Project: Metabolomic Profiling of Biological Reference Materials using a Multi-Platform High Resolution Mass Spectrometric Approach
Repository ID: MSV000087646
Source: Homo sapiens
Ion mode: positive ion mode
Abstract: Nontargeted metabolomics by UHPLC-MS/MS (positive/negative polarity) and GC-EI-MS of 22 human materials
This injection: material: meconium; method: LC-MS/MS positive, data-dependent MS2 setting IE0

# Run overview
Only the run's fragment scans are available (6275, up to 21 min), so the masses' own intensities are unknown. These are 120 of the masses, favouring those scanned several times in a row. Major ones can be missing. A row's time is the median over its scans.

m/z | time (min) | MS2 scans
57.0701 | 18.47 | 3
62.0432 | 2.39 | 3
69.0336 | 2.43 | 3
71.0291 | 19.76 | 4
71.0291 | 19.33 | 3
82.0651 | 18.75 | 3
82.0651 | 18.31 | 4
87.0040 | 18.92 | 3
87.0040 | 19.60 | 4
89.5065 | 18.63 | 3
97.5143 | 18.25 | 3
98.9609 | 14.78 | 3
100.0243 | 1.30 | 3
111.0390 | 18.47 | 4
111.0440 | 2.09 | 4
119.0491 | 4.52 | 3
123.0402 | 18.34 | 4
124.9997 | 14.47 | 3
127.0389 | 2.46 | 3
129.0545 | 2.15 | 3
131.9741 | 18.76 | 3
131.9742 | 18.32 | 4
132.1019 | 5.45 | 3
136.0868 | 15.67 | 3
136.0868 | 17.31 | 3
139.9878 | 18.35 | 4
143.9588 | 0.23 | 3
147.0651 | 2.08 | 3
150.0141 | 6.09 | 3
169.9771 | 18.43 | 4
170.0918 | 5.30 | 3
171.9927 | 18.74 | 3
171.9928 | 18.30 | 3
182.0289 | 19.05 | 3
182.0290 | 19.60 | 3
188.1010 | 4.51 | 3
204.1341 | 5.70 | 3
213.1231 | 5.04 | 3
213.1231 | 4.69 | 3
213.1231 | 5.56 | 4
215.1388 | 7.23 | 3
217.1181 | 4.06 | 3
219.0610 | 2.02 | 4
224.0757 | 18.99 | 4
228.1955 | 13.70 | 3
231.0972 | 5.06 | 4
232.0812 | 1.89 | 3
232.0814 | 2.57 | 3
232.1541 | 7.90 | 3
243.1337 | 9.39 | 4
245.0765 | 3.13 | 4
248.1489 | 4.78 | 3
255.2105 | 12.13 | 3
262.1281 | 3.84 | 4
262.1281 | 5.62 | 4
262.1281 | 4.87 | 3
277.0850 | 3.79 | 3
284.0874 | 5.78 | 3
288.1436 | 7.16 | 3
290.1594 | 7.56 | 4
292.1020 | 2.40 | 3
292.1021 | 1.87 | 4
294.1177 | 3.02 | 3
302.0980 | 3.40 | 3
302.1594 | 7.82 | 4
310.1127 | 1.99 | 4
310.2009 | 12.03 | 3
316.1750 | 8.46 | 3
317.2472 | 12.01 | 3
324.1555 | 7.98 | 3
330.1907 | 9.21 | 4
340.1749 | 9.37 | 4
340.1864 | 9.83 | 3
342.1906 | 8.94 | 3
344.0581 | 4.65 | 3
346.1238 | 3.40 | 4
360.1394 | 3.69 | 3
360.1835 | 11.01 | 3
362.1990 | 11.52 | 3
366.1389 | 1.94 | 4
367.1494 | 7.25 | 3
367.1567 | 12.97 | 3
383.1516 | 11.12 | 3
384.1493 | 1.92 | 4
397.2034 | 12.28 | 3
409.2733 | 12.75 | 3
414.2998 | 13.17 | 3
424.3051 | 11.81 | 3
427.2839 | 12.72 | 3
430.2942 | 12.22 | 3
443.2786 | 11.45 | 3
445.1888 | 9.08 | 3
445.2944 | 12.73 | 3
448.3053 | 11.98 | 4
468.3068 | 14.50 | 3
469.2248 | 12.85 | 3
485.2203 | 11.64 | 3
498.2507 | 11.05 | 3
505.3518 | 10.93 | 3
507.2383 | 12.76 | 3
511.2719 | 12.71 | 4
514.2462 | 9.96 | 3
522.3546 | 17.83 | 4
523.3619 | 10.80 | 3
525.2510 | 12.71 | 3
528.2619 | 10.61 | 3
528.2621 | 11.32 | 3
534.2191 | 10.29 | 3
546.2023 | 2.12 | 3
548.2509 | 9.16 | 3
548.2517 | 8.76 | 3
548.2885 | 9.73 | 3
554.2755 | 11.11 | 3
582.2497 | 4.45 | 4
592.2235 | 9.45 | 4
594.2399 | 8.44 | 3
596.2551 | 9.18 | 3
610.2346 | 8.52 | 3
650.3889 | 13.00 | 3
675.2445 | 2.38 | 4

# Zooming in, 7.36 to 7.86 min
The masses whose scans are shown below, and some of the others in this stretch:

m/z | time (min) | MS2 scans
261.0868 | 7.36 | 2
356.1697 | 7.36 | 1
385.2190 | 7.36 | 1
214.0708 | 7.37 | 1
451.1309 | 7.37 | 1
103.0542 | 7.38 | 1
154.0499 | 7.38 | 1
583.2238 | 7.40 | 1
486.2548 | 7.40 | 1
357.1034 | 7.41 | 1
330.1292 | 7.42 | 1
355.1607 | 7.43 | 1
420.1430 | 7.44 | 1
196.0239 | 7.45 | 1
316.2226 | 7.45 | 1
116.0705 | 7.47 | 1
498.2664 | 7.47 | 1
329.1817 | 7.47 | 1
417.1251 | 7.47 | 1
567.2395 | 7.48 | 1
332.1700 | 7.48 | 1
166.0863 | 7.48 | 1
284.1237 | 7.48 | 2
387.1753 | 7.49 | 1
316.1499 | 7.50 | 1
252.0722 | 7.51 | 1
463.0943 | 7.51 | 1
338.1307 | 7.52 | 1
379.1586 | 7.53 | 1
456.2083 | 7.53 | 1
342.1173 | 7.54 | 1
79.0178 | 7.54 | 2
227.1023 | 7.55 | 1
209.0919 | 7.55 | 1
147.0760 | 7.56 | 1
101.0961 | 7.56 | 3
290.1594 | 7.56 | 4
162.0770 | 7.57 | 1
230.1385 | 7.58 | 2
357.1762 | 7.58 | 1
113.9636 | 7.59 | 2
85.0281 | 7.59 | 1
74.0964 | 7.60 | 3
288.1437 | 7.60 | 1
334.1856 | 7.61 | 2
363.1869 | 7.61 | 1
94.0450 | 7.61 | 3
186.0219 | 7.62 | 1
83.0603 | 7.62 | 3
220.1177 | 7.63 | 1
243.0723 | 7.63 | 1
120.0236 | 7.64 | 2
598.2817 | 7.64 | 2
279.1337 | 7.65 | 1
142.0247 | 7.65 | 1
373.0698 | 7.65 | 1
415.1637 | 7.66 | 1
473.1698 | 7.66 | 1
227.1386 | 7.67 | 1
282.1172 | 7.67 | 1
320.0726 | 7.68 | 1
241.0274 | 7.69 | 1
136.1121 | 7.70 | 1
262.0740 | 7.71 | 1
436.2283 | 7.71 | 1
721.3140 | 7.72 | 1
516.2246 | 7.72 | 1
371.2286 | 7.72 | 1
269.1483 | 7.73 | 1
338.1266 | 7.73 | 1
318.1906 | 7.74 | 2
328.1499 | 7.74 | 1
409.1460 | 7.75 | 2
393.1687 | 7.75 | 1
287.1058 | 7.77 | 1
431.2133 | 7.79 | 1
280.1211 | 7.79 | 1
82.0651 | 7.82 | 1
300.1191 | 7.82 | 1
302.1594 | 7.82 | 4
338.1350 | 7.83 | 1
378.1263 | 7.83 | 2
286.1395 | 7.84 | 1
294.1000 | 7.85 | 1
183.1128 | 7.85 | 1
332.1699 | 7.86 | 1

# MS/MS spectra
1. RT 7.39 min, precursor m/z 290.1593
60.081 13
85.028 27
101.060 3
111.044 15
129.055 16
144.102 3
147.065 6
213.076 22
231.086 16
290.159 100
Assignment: C13H23NO6, seen as [M+H]+: CAR 6:1;O2. (acylcarnitine).
Assigned peaks:
- 60.081 = C3H10N+
- 85.028 = C4H5O2+
- 111.044 = C6H7O2+
- 129.055 = C6H9O3+
- 144.102 = C7H14NO2+
- 213.076 = C10H13O5+
- 231.086 = C10H15O6+ (loss of C3H9N)
- 290.159 = C13H24NO6+ precursor

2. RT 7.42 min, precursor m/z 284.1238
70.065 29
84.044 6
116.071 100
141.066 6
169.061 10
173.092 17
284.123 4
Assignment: Ion formula C12H18N3O5+; adduct and structure open. Confidence 1.00.
Assigned peaks:
- 70.065 = C4H8N+
- 84.044 = C4H6NO+
- 116.071 = C5H10NO2+
- 141.066 = C6H9N2O2+
- 169.061 = C7H9N2O3+
- 173.092 = C7H13N2O3+
- 284.123 = C12H18N3O5+ precursor

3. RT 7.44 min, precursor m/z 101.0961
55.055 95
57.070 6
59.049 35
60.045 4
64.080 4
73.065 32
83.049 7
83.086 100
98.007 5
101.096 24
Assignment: Ion C6H13O+, likely [M+H]+ of C6H12O; structure open. Confidence 0.78.
Assigned peaks:
- 55.055 = C4H7+ (loss of C2H6O)
- 57.070 = C4H9+ (loss of C2H4O)
- 59.049 = C3H7O+ (loss of C3H6)
- 73.065 = C4H9O+ (loss of C2H4)
- 83.086 = C6H11+ (loss of H2O)
- 101.096 = C6H13O+ precursor

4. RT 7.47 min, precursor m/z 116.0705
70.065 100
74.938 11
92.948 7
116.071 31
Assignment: Best structure, with high confidence: Proline, O=C(O)C1CCCN1 (C5H9NO2, [M+H]+). Confidence 0.97.
Ranked candidates for C5H9NO2 [M+H]+:
- 97% Proline, O=C(O)C1CCCN1
- 3% something else
Assigned peaks:
- 70.065 = C4H8N+ pyrrolinium (proline/pyrrolidine immonium)
- 116.071 = C5H10NO2+ precursor

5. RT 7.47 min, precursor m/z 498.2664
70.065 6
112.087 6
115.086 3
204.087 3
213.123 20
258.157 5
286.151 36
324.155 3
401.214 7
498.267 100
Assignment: Ion C21H36N7O7+, likely [M+H]+ of C21H35N7O7; structure open. Confidence 1.00. Likely class: Polypeptides.
Assigned peaks:
- 70.065 = C4H8N+
- 112.087 = C5H10N3+
- 115.086 = C5H11N2O+
- 213.123 = C10H17N2O3+
- 286.151 = C11H20N5O4+
- 324.155 = C15H22N3O5+
- 401.214 = C16H29N6O6+ (loss of C5H7NO)
- 498.267 = C21H36N7O7+ precursor

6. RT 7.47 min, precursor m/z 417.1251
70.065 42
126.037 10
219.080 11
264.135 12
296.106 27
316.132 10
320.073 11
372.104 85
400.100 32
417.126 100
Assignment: Ion C16H25N4O5S2+, likely [M+H]+ of C16H24N4O5S2; structure open. Confidence 0.78.
Ranked candidates for C16H24N4O5S2 [M+H]+:
- 12% NC1CSSCC(C(=O)O)NC(=O)C2CCCN2C(=O)C2CCCN2C1=O (in silico)
- 88% something else
Assigned peaks:
- 70.065 = C4H8N+
- 126.037 = C6H8NS+
- 264.135 = C13H18N3O3+
- 296.106 = C13H18N3O3S+
- 316.132 = C13H22N3O4S+
- 320.073 = C11H18N3O4S2+ (loss of C5H7NO)
- 372.104 = C15H22N3O4S2+ (loss of CH3NO)
- 400.100 = C16H22N3O5S2+ (loss of NH3)
- 417.126 = C16H25N4O5S2+ precursor

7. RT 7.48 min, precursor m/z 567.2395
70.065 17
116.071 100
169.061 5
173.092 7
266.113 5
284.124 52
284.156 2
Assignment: Ion C24H35N6O10+, likely [2M+H]+ of C12H17N3O5; structure open. This ion alone may not settle the call. Confidence 0.72.
Assigned peaks:
- 70.065 = C4H8N+
- 116.071 = C5H10NO2+
- 169.061 = C7H9N2O3+
- 173.092 = C7H13N2O3+
- 266.113 = C12H16N3O4+
- 284.124 = C12H18N3O5+

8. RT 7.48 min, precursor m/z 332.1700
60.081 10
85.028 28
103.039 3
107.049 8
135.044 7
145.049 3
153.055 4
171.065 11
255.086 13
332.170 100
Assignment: Likely the lipid CAR 8:2;O3 (C15H25NO7, [M+H]+). Confidence 0.82.
Assigned peaks:
- 60.081 = C3H10N+
- 85.028 = C4H5O2+
- 103.039 = C4H7O3+
- 107.049 = C7H7O+
- 135.044 = C8H7O2+
- 145.049 = C6H9O4+
- 153.055 = C8H9O3+
- 171.065 = C8H11O4+
- 255.086 = C12H15O6+
- 332.170 = C15H26NO7+ precursor

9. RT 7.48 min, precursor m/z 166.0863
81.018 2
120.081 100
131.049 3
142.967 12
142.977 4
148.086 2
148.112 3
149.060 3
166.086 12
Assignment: Ion formula C9H12NO2+; adduct and structure open. Confidence 1.00.
Assigned peaks:
- 120.081 = C8H10N+ (loss of CH2O2)
- 166.086 = C9H12NO2+ precursor

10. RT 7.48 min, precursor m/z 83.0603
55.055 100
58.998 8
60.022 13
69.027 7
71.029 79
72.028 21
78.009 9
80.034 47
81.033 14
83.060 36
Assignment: Ion C4H7N2+, likely [M+H]+ of C4H6N2; structure open.

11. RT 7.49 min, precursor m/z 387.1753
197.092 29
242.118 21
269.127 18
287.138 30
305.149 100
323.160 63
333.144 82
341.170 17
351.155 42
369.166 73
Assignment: Best formula C17H26N2O8 as [M+H]+; not identified further.
Assigned peaks:
- 197.092 = C9H13N2O3+
- 242.118 = C15H16NO2+
- 269.127 = C16H17N2O2+
- 287.138 = C16H19N2O3+
- 305.149 = C16H21N2O4+
- 323.160 = C16H23N2O5+ (loss of CH2O2 + H2O)
- 333.144 = C17H21N2O5+ (loss of 3 H2O)
- 341.170 = C16H25N2O6+ (loss of CH2O2)
- 351.155 = C17H23N2O6+ (loss of 2 H2O)
- 369.166 = C17H25N2O7+ (loss of H2O)

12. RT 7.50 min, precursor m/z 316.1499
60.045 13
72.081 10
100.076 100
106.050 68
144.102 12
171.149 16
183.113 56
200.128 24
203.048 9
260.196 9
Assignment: Ion formula probably C13H22N3O6+. Confidence 0.89.
Assigned peaks:
- 60.045 = C2H6NO+
- 72.081 = C4H10N+
- 100.076 = C5H10NO+
- 106.050 = C3H8NO3+
- 144.102 = C7H14NO2+
- 171.149 = C9H19N2O+
- 183.113 = C9H15N2O2+
- 200.128 = C10H18NO3+

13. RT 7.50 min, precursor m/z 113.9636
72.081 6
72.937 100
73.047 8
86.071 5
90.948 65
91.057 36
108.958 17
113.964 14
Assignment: Likely iron adduct ion: FeC2H4NO+. Confidence 0.97.

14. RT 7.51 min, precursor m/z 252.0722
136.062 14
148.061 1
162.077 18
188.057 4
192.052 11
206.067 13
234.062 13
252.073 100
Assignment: Tentatively 2-(9H-purin-6-ylamino)butanedioic acid, O=C(O)CC(Nc1ncnc2[nH]cnc12)C(=O)O (C9H9N5O4, [M+H]+). Confidence 0.53.
Ranked candidates for C9H9N5O4 [M+H]+:
- 53% 2-(9H-purin-6-ylamino)butanedioic acid, O=C(O)CC(Nc1ncnc2[nH]cnc12)C(=O)O
- 47% something else
Assigned peaks:
- 136.062 = C5H6N5+
- 162.077 = C7H8N5+ (loss of C2H2O4)
- 188.057 = C8H6N5O+ (loss of CH2O2 + H2O)
- 192.052 = C7H6N5O2+ (loss of C2H4O2)
- 206.067 = C8H8N5O2+ (loss of CH2O2)
- 234.062 = C9H8N5O3+ (loss of H2O)
- 252.073 = C9H10N5O4+ precursor

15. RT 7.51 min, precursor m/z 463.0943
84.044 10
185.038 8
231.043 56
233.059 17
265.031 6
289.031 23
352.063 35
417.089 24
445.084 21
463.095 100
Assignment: Losses from the precursor: H2O to 445.084, CH2O2 to 417.089. Low-mass fragments fit 84.044 C4H6NO+. Often a marker: 84.044 (glutamate or glutamine fragment); isomers are possible. Ranked ion formulas (unconfirmed): C16H23N4O8S2+ 0.19.

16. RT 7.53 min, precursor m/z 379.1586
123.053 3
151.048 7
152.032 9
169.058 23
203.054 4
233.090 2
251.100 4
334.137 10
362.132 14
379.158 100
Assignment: Ion formula probably C15H24N4NaO6+. Confidence 0.81.
Assigned peaks:
- 123.053 = C4H8N2NaO+
- 151.048 = C5H8N2NaO2+
- 152.032 = C5H7NNaO3+
- 169.058 = C5H10N2NaO3+
- 233.090 = C10H14N2NaO3+
- 251.100 = C10H16N2NaO4+
- 334.137 = C14H21N3NaO5+ (loss of CH3NO)
- 362.132 = C15H21N3NaO6+ (loss of NH3)
- 379.158 = C15H24N4NaO6+ precursor

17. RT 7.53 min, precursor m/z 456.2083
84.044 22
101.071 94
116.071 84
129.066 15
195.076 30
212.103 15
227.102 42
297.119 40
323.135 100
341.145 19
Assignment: Ion C19H30N5O8+, likely [M+H]+ of C19H29N5O8; structure open. Confidence 0.83.
Ranked candidates for C19H29N5O8 [M+H]+:
- 20% CC(O)C(NC(=O)C1CCC(=O)N1)C(=O)NC(CCC(N)=O)C(=O)N1CCCC1C(=O)O (in silico)
- 80% something else
Assigned peaks:
- 84.044 = C4H6NO+
- 101.071 = C4H9N2O+
- 116.071 = C5H10NO2+
- 129.066 = C5H9N2O2+
- 195.076 = C9H11N2O3+
- 212.103 = C9H14N3O3+
- 227.102 = C10H15N2O4+
- 297.119 = C12H17N4O5+
- 323.135 = C14H19N4O5+
- 341.145 = C14H21N4O6+

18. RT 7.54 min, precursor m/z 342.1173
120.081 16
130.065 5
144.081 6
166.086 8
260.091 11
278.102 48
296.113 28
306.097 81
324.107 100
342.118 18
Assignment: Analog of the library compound (O=CC(NC(Cc1ccccc1)C(=O)O)C(O)C(O)C(O)CO); mass difference +13.9793, +O -H2. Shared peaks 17, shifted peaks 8. Ion C15H20NO8+, neutral C15H19NO8. Probably CH2 oxidized to a carbonyl; the site is not known. The formula is firmer than the structure.
Assigned peaks:
- 120.081 = C8H10N+
- 130.065 = C9H8N+
- 144.081 = C10H10N+
- 166.086 = C9H12NO2+
- 260.091 = C14H14NO4+
- 278.102 = C14H16NO5+ (loss of CH2O2 + H2O)
- 296.113 = C14H18NO6+ (loss of CH2O2)
- 306.097 = C15H16NO6+ (loss of 2 H2O)
- 324.107 = C15H18NO7+ (loss of H2O)
- 342.118 = C15H20NO8+ precursor

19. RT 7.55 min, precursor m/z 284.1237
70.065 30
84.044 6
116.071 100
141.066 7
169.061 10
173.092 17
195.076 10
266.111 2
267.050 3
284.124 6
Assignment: Appears at about the same time as scan 7, and the two masses fit one molecule, C12H17N3O5, as [2M+H]+ there and [M+H]+ here. [M+H]+ of C12H17N3O5; a weak lead is O=C1CCC(C(=O)NCC(=O)N2CCCC2C(=O)O)N1 or something close to it. Confidence 0.62.
Assigned peaks:
- 70.065 = C4H8N+
- 84.044 = C4H6NO+
- 116.071 = C5H10NO2+
- 141.066 = C6H9N2O2+
- 169.061 = C7H9N2O3+
- 173.092 = C7H13N2O3+
- 195.076 = C9H11N2O3+ (loss of C3H7NO2)
- 284.124 = C12H18N3O5+ precursor

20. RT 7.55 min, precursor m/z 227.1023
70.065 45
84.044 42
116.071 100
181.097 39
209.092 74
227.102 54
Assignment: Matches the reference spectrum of PyroGlu-Pro. Formula C10H14N2O4, ion [M+H]+, structure N1(C(=O)C2CCC(=O)N2)CCCC1C(=O)O.
Assigned peaks:
- 70.065 = C4H8N+ pyrrolinium (proline/pyrrolidine immonium)
- 84.044 = C4H6NO+ (*C1CCC(=O)N1)
- 116.071 = C5H10NO2+
- 181.097 = C9H13N2O2+ (loss of CH2O2)
- 209.092 = C10H13N2O3+ (loss of H2O)
- 227.102 = C10H15N2O4+ precursor

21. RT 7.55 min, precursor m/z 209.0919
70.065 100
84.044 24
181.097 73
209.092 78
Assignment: Comes out with scan 20, and together they fit one molecule, C10H14N2O4, as [M+H]+ there and [M+H-H2O]+ here. So this ion is probably C10H13N2O3+.
Ranked candidates:
- 21% 1,7-diazatricyclo[7.3.0.03,7]dodecane-2,6,8-trione, O=C1C2CCC(=O)N2C(=O)C2CCCN12 as [M+H]+
- 10% Cyclo(Pro-Glu), O=C(O)CCC1NC(=O)C2CCCN2C1=O as [M+H-H2O]+
- 6% PyroGlu-Pro, O=C1CCC(C(=O)N2CCCC2C(=O)O)N1 as [M+H-H2O]+
- 63% something else
Assigned peaks:
- 70.065 = C4H8N+
- 84.044 = C4H6NO+
- 181.097 = C9H13N2O2+ (loss of CO)
- 209.092 = C10H13N2O3+ precursor

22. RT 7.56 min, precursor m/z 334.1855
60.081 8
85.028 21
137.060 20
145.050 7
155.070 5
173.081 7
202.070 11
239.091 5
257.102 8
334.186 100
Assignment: A weak lead: CAR 8:1;O3, C15H27NO7, [M+H]+. Confidence 0.65.
Assigned peaks:
- 60.081 = C3H10N+
- 85.028 = C4H5O2+
- 137.060 = C8H9O2+
- 145.050 = C6H9O4+
- 155.070 = C8H11O3+
- 173.081 = C8H13O4+
- 239.091 = C12H15O5+
- 257.102 = C12H17O6+
- 334.186 = C15H28NO7+ precursor

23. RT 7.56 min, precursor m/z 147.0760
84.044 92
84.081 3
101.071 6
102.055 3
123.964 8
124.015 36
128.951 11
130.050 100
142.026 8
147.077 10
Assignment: [M+H]+, C5H10N2O3, N=C(O)CCC(N)C(=O)O, Glutamine [level 2]. Belongs to Organic acids and derivatives / Carboxylic acids and derivatives.
Assigned peaks:
- 84.044 = C4H6NO+ (loss of CH5NO2)
- 101.071 = C4H9N2O+ (loss of CH2O2)
- 102.055 = C4H8NO2+ (loss of CH3NO)
- 130.050 = C5H8NO3+ (loss of NH3)
- 147.077 = C5H11N2O3+ precursor

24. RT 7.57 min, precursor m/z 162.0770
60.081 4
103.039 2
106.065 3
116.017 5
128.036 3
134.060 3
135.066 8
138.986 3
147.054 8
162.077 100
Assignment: Ion C7H8N5+, likely [M+H]+ of C7H7N5; structure open.

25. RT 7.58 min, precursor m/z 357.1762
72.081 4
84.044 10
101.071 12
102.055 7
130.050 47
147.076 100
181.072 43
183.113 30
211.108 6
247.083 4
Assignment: Ion C15H25N4O6+, likely [M+H]+ of C15H24N4O6; structure open. Confidence 0.87.
Ranked candidates:
- 15% CC(C)C(NC(=O)C1CCC(=O)N1)C(=O)NC(CCC(N)=O)C(=O)O as [M+H]+ (in silico)
- 8% Glu-Val-Gln, CC(C)C(NC(=O)C(N)CCC(=O)O)C(=O)NC(CCC(N)=O)C(=O)O as [M+H-H2O]+
- 77% something else
Assigned peaks:
- 72.081 = C4H10N+
- 84.044 = C4H6NO+
- 101.071 = C4H9N2O+
- 102.055 = C4H8NO2+
- 130.050 = C5H8NO3+
- 147.076 = C5H11N2O3+
- 181.072 = C7H9N4O2+
- 183.113 = C9H15N2O2+
- 211.108 = C10H15N2O3+

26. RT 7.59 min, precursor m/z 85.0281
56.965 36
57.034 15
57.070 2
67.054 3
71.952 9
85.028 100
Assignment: Ion C4H5O2+, likely [M+H]+ of C4H4O2; structure open.

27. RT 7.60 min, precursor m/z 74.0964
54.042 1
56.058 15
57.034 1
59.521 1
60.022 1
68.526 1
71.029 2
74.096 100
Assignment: Ion formula C4H12N+; adduct and structure open.

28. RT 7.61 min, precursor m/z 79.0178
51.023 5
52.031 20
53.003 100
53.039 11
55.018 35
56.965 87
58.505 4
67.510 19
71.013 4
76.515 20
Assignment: Ion formula C5H3O+; adduct and structure open. Possibly formed in the source.

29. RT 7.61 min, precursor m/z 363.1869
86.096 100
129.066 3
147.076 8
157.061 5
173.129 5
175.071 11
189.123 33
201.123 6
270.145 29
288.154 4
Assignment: Ion C14H27N4O7+, likely [M+H]+ of C14H26N4O7; structure open. Confidence 0.99. Likely class: Polypeptides.
Ranked candidates for C14H26N4O7 [M+H]+:
- 17% CC(C)CC(NC(=O)C(CO)NC(=O)C(N)CO)C(=O)NCC(=O)O (in silico)
- 83% something else
Assigned peaks:
- 86.096 = C5H12N+
- 147.076 = C5H11N2O3+
- 157.061 = C6H9N2O3+
- 173.129 = C8H17N2O2+
- 175.071 = C6H11N2O4+
- 189.123 = C8H17N2O3+
- 201.123 = C9H17N2O3+
- 270.145 = C12H20N3O4+ (loss of C2H7NO3)
- 288.154 = C12H22N3O5+ (loss of C2H5NO2)

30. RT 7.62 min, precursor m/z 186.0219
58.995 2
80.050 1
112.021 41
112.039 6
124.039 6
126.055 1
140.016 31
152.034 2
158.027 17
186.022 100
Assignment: Ion formula C7H8NO3S+; adduct and structure open. Confidence 1.00.
Assigned peaks:
- 58.995 = C2H3S+
- 112.021 = C5H6NS+ (loss of C2H2O3)
- 112.039 = C5H6NO2+ (loss of C2H2OS)
- 124.039 = C6H6NO2+ (loss of CH2OS)
- 140.016 = C6H6NOS+ (loss of CH2O2)
- 152.034 = C7H6NO3+ (loss of H2S)
- 158.027 = C6H8NO2S+ (loss of CO)
- 186.022 = C7H8NO3S+ precursor

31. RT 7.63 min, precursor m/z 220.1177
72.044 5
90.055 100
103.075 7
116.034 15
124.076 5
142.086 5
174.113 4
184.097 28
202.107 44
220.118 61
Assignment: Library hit: pantothenic acid; C9H17NO5; [M+H]+; CC(C)(CO)C(O)C(=O)NCCC(=O)O.
Assigned peaks:
- 72.044 = C3H6NO+
- 90.055 = C3H8NO2+
- 103.075 = C5H11O2+ (*C(O)C(C)(C)CO)
- 116.034 = C4H6NO3+ (*C(=O)NCCC(=O)O)
- 124.076 = C7H10NO+
- 142.086 = C7H12NO2+ (loss of C2H6O3)
- 174.113 = C8H16NO3+ (loss of CH2O2)
- 184.097 = C9H14NO3+ (loss of 2 H2O)
- 202.107 = C9H16NO4+ (loss of H2O)
- 220.118 = C9H18NO5+ precursor

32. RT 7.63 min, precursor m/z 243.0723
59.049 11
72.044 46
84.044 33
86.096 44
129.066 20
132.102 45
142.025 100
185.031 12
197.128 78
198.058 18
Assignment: Low-mass fragments fit 129.066 C5H9N2O2+, 86.096 C5H12N+, 84.044 C4H6NO+, 72.044 C3H6NO+. Often a marker: 86.096 (leucine or isoleucine immonium), 84.044 (glutamate or glutamine fragment); isomers are possible.

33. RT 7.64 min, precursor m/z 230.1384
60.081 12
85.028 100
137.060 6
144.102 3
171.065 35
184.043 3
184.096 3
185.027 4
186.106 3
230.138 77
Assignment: Fragments are those of a acylcarnitine. Mass fits CAR 4:1, C11H19NO4, as [M+H]+.
Assigned peaks:
- 60.081 = C3H10N+
- 85.028 = C4H5O2+
- 137.060 = C8H9O2+
- 171.065 = C8H11O4+ (loss of C3H9N)
- 230.138 = C11H20NO4+ precursor

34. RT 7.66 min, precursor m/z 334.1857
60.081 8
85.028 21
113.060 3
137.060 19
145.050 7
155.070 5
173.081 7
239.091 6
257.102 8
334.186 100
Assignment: Ion formula C15H28NO7+; adduct and structure open. Confidence 1.00.
Assigned peaks:
- 60.081 = C3H10N+
- 85.028 = C4H5O2+
- 113.060 = C6H9O2+
- 137.060 = C8H9O2+
- 145.050 = C6H9O4+
- 155.070 = C8H11O3+
- 173.081 = C8H13O4+
- 239.091 = C12H15O5+
- 257.102 = C12H17O6+
- 334.186 = C15H28NO7+ precursor

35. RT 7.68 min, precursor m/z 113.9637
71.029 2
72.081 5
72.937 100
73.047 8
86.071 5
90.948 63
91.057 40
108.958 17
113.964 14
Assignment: Likely iron adduct ion: FeC2H4NO+. Confidence 0.97.

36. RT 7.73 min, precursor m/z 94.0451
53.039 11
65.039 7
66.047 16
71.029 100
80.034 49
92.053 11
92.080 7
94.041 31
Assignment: No annotation.

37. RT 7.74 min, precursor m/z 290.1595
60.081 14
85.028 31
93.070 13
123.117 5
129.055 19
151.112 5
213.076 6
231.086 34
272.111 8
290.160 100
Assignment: [M+H]+ of CAR 6:1;O2, C13H23NO6 (rule-based lipid annotation).
Assigned peaks:
- 60.081 = C3H10N+
- 85.028 = C4H5O2+
- 93.070 = C7H9+
- 123.117 = C9H15+
- 129.055 = C6H9O3+
- 151.112 = C10H15O+
- 213.076 = C10H13O5+
- 231.086 = C10H15O6+ (loss of C3H9N)
- 290.160 = C13H24NO6+ precursor

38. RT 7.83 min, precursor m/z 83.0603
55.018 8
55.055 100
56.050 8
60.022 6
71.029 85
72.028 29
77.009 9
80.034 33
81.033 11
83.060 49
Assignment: Ion C4H7N2+, likely [M+H]+ of C4H6N2; structure open.

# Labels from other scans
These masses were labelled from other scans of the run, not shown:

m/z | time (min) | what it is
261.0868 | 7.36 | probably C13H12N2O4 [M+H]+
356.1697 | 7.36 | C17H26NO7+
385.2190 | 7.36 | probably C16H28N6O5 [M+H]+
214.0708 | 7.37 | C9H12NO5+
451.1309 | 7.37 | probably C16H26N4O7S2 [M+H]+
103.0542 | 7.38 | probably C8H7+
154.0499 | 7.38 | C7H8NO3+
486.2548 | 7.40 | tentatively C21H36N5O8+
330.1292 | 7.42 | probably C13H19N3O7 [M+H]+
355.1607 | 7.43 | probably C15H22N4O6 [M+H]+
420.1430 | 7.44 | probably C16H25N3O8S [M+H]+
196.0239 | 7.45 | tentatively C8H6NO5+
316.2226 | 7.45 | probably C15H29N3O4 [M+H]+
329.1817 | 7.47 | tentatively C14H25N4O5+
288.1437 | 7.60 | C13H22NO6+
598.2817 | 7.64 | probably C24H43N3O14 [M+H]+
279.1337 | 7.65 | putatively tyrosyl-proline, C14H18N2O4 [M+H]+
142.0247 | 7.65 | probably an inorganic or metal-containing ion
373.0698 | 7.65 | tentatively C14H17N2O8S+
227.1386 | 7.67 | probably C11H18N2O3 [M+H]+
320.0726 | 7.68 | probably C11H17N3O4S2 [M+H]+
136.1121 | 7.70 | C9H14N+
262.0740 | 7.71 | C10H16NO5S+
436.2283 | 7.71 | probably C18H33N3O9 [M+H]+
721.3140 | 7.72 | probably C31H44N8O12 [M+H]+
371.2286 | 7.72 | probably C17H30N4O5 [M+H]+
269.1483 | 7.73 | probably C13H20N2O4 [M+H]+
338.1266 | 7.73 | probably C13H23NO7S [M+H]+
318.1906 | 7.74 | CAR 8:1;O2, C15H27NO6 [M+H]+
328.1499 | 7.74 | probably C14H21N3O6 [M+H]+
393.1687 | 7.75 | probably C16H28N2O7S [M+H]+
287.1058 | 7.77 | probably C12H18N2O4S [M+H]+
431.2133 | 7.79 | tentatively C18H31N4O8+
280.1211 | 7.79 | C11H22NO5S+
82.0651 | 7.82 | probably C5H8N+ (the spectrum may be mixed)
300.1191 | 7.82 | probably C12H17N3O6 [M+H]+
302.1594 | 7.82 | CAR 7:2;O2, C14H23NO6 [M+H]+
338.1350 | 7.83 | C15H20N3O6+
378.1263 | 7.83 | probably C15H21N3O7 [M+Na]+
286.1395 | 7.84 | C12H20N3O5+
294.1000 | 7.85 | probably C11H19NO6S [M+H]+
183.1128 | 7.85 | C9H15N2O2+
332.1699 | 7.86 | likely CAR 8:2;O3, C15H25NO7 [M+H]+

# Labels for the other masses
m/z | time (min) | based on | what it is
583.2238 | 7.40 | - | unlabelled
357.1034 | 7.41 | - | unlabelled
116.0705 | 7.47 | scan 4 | Proline, C5H9NO2 [M+H]+
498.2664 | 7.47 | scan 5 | probably C21H35N7O7 [M+H]+
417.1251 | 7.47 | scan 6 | probably C16H24N4O5S2 [M+H]+
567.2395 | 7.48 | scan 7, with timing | probably [2M+H]+ of the molecule that gives 284.1237 (tentatively O=C1CCC(C(=O)NCC(=O)N2CCCC2C(=O)O)N1 or an isomer)
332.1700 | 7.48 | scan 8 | likely CAR 8:2;O3, C15H25NO7 [M+H]+
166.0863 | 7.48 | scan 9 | C9H12NO2+
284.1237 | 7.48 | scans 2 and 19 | tentatively O=C1CCC(C(=O)NCC(=O)N2CCCC2C(=O)O)N1 or an isomer, C12H17N3O5 [M+H]+
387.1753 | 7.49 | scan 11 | probably C17H26N2O8 [M+H]+
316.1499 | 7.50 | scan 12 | tentatively C13H22N3O6+
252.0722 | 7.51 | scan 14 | tentatively 2-(9H-purin-6-ylamino)butanedioic acid, C9H9N5O4 [M+H]+
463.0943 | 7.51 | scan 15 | unlabelled
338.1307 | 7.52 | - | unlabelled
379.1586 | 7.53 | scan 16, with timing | probably [M+Na]+ of the molecule that gives 357.1762 (C15H24N4O6)
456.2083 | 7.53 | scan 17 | probably C19H29N5O8 [M+H]+
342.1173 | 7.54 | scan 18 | C15H20NO8+
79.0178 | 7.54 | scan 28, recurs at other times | probably C5H3O+ (perhaps background, or a peak's tail)
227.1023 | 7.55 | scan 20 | putatively PyroGlu-Pro, C10H14N2O4 [M+H]+
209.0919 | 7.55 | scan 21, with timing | probably [M+H-H2O]+ of the molecule that gives 227.1023 (putatively PyroGlu-Pro)
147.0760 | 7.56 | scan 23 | putatively Glutamine, C5H10N2O3 [M+H]+
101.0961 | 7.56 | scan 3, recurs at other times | probably C6H12O [M+H]+ (perhaps background, or a peak's tail)
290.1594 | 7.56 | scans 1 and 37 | putatively CAR 6:1;O2, C13H23NO6 [M+H]+
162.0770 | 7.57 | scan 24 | probably C7H7N5 [M+H]+
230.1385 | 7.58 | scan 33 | CAR 4:1, C11H19NO4 [M+H]+
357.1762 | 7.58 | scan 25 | probably C15H24N4O6 [M+H]+
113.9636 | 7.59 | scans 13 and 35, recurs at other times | probably an iron adduct ion (perhaps background, or a peak's tail)
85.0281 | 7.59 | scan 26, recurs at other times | probably C4H4O2 [M+H]+ (perhaps background, or a peak's tail)
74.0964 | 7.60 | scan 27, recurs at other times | probably C4H12N+ (perhaps background, or a peak's tail)
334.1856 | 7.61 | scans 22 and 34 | tentatively CAR 8:1;O3, C15H27NO7 [M+H]+
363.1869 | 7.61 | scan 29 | probably C14H26N4O7 [M+H]+
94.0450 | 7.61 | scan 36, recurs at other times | unlabelled (perhaps background, or a peak's tail)
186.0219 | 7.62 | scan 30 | C7H8NO3S+
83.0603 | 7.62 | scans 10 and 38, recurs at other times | probably C4H6N2 [M+H]+ (perhaps background, or a peak's tail)
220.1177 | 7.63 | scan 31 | putatively pantothenic acid, C9H17NO5 [M+H]+
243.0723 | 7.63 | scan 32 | unlabelled
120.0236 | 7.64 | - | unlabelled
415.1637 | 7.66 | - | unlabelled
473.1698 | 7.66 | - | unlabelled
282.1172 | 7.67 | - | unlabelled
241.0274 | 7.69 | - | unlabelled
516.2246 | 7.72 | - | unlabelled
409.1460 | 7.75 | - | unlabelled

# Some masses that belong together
- At 7.48 min, 2 masses probably come from one molecule, tentatively O=C1CCC(C(=O)NCC(=O)N2CCCC2C(=O)O)N1 or an isomer (C12H17N3O5): 284.1237 [M+H]+ and 567.2395 [2M+H]+.
- At 7.55 min, 2 masses probably come from one molecule, putatively PyroGlu-Pro (C10H14N2O4): 227.1023 [M+H]+ and 209.0919 [M+H-H2O]+.
- At 7.58 min, 2 masses probably come from one molecule, C15H24N4O6: 357.1762 [M+H]+ and 379.1586 [M+Na]+.